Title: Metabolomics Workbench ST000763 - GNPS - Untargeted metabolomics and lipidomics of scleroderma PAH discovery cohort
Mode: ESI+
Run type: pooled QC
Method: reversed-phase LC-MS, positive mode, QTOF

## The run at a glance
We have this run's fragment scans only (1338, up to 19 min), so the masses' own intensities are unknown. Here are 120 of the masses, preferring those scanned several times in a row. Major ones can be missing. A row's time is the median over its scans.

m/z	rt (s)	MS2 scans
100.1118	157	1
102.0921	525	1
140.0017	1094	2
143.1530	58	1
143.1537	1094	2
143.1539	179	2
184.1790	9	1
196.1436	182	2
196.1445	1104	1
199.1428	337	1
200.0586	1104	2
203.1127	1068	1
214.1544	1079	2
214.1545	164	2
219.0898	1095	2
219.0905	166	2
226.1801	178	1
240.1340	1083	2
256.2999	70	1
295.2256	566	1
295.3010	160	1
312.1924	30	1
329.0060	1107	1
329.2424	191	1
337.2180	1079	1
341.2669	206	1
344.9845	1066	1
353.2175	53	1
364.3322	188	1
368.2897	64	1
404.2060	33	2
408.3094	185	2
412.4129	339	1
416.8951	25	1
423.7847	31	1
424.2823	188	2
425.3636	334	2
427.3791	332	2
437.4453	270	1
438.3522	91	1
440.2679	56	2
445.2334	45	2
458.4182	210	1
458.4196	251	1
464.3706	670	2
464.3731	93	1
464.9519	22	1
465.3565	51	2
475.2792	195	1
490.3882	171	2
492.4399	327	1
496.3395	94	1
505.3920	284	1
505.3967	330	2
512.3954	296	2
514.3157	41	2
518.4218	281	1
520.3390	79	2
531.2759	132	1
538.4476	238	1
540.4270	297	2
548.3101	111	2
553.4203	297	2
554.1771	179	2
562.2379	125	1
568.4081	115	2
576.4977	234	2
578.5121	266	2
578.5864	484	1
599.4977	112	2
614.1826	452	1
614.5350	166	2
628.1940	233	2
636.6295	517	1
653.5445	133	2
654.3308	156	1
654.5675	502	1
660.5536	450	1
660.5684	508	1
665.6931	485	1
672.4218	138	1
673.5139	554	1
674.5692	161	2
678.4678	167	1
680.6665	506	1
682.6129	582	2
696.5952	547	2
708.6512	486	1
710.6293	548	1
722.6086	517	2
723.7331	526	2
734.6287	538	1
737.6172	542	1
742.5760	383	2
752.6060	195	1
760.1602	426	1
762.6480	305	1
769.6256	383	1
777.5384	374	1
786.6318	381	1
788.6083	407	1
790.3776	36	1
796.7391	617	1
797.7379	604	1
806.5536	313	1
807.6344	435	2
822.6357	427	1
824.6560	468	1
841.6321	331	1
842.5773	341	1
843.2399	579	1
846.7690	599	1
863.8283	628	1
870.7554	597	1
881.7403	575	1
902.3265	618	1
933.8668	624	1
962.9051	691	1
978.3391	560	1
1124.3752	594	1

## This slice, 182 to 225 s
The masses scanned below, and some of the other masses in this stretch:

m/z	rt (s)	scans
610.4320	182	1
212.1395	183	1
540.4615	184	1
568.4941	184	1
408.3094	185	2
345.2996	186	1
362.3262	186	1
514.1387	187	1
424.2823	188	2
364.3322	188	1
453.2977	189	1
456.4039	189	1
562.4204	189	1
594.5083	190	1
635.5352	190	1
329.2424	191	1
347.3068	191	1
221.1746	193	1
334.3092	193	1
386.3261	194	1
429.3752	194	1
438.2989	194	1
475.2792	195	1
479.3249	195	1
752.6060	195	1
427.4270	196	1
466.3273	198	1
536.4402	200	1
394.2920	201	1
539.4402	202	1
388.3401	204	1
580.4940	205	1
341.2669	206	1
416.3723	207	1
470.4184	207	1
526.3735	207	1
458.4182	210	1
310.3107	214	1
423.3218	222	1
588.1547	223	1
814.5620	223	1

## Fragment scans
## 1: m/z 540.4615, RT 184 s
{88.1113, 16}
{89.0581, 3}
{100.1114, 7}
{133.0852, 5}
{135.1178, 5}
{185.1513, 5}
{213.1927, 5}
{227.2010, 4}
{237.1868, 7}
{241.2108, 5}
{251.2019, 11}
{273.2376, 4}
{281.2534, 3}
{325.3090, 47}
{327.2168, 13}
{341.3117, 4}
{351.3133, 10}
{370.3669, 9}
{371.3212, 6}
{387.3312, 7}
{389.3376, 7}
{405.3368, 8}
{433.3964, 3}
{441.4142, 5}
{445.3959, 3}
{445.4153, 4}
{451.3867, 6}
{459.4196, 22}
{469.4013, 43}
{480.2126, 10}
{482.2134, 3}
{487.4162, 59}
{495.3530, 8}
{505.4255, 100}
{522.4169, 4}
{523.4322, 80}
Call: Tentative composition C32H62NO5+. Estimated probability 0.73.
Annotated peaks:
  135.1178 = C10H15+
  251.2019 = C16H27O2+
  325.3090 = C21H41O2+
  327.2168 = C18H31O5+
  370.3669 = C23H48NO2+
  459.4196 = C31H55O2+
  487.4162 = C32H55O3+
  505.4255 = C32H57O4+

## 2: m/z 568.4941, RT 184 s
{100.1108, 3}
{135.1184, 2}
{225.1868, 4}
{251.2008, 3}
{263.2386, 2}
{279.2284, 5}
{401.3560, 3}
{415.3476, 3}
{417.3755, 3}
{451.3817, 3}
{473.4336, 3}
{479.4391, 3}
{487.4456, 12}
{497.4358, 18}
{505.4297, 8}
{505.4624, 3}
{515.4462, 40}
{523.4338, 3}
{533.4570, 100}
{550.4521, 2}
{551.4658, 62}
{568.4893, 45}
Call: Tentative composition C34H66NO5+. Estimated probability 0.58.
Annotated peaks:
  497.4358 = C34H57O2+
  515.4462 = C34H59O3+
  533.4570 = C34H61O4+
  551.4658 = C34H63O5+
  568.4893 = C34H66NO5+ precursor

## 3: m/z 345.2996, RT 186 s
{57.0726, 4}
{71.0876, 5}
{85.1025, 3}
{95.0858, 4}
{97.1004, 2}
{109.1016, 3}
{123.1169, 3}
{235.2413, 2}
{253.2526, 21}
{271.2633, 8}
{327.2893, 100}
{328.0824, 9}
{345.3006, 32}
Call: Ion formula C20H41O4+; adduct and structure open. Estimated probability 1.00.
Annotated peaks:
  95.0858 = C7H11+
  253.2526 = C17H33O+
  271.2633 = C17H35O2+
  327.2893 = C20H39O3+
  345.3006 = C20H41O4+ precursor

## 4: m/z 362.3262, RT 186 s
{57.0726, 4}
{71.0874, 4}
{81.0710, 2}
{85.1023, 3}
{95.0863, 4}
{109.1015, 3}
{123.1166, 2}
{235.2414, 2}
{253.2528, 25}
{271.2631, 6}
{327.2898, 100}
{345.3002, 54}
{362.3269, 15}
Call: Probably MG 17:0, C20H40O4, as [M+NH4]+. Estimated probability 0.83.
Annotated peaks:
  95.0863 = C7H11+
  253.2528 = C17H33O+
  271.2631 = C17H35O2+
  327.2898 = C20H39O3+
  345.3002 = C20H41O4+
  362.3269 = C20H44NO4+ precursor

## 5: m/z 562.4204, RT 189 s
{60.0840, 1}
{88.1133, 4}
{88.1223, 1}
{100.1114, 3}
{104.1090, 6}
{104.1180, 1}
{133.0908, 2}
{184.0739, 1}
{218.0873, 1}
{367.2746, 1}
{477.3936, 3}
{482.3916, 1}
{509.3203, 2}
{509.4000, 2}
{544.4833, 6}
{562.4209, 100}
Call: By mass alone: 104.1180 C4H14N3+, 100.1114 C6H14N+. No confident formula. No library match.

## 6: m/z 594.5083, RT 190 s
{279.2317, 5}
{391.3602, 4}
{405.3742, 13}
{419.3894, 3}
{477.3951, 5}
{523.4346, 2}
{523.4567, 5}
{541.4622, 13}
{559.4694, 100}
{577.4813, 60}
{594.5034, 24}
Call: Likely formula C36H64O5 ([M+NH4]+, ion C36H68NO5+). Estimated probability 0.87.
Annotated peaks:
  279.2317 = C18H31O2+
  405.3742 = C27H49O2+
  477.3951 = C30H53O4+
  541.4622 = C36H61O3+
  559.4694 = C36H63O4+
  577.4813 = C36H65O5+
  594.5034 = C36H68NO5+ precursor

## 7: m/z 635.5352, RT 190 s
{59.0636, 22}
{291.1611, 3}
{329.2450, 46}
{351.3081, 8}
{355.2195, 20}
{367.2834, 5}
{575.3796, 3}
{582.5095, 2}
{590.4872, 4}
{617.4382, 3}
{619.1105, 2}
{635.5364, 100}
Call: Tentative composition C38H71N2O5+. This ion alone may not settle the call. Estimated probability 0.89.
Annotated peaks:
  291.1611 = C17H23O4+
  329.2450 = C17H33N2O4+
  367.2834 = C22H39O4+
  582.5095 = C35H68NO5+
  635.5364 = C38H71N2O5+ precursor

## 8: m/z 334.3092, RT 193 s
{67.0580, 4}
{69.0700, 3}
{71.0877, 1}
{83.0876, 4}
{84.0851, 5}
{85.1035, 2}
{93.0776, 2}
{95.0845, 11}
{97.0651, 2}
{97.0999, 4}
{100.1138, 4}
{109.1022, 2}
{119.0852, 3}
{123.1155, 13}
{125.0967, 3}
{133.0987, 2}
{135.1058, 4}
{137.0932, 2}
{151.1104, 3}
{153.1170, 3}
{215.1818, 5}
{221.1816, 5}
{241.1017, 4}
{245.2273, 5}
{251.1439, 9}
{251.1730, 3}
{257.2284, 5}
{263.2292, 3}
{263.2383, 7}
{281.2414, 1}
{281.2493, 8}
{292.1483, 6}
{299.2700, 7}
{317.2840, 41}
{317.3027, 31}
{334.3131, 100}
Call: Tentative composition C22H40NO+.

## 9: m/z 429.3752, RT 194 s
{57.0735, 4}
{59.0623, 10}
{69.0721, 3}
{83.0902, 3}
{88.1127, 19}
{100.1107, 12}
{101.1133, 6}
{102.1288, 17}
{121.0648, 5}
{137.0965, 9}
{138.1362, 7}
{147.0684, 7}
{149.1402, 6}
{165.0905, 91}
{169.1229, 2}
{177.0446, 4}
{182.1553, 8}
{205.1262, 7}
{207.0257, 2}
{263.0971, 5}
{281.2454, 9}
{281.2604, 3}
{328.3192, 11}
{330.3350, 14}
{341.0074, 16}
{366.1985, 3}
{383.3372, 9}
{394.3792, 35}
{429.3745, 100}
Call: By mass alone: 149.1402 C5H17N4O+, 137.0965 C9H13O+, 102.1288 C6H16N+, 88.1127 C5H14N+. No confident formula. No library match.

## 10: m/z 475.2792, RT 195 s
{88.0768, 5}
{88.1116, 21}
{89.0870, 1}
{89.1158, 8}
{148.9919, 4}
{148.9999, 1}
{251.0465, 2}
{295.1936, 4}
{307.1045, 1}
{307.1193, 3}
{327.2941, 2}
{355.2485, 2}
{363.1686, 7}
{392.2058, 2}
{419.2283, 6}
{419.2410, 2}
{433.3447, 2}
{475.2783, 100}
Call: Tentative composition C22H45NaO7P+. This ion alone may not settle the call.

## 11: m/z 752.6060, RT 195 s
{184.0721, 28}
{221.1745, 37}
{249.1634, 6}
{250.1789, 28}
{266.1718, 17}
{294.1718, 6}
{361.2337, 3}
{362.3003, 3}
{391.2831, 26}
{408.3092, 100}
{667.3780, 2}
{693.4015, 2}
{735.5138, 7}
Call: Candidate ion formulas, none certain: C44H82NO8+, score 0.27. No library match.

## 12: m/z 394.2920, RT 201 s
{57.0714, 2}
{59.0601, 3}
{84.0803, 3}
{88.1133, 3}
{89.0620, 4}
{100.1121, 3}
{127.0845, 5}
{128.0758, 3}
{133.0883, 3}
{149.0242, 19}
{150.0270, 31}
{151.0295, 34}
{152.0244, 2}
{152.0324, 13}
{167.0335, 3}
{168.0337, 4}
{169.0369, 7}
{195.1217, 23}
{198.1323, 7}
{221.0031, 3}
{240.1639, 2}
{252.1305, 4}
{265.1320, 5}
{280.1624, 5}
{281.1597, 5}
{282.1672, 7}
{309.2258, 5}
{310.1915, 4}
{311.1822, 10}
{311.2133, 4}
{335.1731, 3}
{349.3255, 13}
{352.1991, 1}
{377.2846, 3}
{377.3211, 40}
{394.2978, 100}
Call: By mass alone: 100.1121 C6H14N+, 84.0803 C5H10N+, 59.0601 C2H7N2+. No confident formula. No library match.

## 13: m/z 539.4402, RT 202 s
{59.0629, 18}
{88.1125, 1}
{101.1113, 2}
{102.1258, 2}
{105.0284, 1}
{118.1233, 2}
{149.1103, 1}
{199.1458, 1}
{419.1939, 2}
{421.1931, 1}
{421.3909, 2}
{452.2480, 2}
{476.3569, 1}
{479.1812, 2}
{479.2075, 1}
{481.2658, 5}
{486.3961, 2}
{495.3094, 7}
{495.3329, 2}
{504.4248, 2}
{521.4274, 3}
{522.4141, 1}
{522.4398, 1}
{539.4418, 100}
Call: By mass alone: 118.1233 C6H16NO+, 88.1125 C5H14N+. No confident formula. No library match.

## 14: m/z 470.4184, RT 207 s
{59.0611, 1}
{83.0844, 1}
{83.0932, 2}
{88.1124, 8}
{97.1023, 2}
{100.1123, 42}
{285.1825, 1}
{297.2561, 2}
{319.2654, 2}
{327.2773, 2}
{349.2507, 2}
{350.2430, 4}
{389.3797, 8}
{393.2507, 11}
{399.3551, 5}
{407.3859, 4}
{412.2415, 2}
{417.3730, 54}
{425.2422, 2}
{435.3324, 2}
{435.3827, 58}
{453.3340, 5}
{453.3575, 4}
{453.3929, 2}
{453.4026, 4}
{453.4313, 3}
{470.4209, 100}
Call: Ion formula C28H56NO4+; adduct and structure open. Estimated probability 0.98.
Annotated peaks:
  389.3797 = C27H49O+
  417.3730 = C28H49O2+
  435.3827 = C28H51O3+
  470.4209 = C28H56NO4+ precursor

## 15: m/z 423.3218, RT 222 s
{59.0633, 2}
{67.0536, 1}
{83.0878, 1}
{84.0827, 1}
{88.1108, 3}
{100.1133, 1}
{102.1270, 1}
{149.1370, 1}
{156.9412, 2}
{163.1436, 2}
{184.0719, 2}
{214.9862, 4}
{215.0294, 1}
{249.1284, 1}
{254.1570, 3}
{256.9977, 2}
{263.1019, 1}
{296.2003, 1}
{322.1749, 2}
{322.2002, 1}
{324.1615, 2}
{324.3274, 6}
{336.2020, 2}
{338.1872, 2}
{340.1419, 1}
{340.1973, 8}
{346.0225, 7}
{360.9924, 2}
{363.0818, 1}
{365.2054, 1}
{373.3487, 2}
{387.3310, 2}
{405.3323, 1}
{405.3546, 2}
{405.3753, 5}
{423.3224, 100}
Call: By mass alone: 163.1436 C7H19N2O2+, 102.1270 C6H16N+, 67.0536 C5H7+. No confident formula. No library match.

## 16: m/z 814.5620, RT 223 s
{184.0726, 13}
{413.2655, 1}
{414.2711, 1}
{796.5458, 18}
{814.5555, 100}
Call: Tentative composition C44H81NO10P+. Estimated probability 0.83.
Annotated peaks:
  184.0726 = C5H15NO4P+
  796.5458 = C44H79NO9P+
  814.5555 = C44H81NO10P+ precursor

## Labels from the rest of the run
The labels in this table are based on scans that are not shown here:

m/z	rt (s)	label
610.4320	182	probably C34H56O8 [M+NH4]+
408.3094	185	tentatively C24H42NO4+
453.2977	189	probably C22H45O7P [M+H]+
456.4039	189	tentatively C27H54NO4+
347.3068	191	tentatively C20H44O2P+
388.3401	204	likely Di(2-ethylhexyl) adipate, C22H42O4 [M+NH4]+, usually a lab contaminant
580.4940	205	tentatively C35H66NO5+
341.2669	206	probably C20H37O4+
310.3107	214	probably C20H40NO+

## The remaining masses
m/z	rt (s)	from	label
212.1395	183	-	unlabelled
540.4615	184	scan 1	tentatively C32H62NO5+
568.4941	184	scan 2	tentatively C34H66NO5+
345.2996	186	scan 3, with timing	probably [M+H]+ of the molecule that gives 362.3262 (likely MG 17:0)
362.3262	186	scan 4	likely MG 17:0, C20H40O4 [M+NH4]+
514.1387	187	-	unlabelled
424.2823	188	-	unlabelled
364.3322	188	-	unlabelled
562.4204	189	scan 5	unlabelled
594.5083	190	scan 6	probably C36H64O5 [M+NH4]+
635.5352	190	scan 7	tentatively C38H71N2O5+
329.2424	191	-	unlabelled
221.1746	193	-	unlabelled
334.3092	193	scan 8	tentatively C22H40NO+
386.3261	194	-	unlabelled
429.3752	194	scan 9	unlabelled
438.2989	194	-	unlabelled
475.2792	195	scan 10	tentatively C22H45NaO7P+
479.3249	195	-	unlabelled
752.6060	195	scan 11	unlabelled
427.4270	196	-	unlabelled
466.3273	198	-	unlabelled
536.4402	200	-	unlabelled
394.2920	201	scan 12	unlabelled
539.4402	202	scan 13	unlabelled
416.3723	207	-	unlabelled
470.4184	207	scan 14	C28H56NO4+
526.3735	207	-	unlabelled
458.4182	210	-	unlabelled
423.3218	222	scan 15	unlabelled
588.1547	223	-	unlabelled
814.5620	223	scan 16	tentatively C44H81NO10P+

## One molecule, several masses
- At 186 s, 2 masses probably come from one molecule, likely MG 17:0 (C20H40O4): 362.3262 [M+NH4]+ and 345.2996 [M+H]+.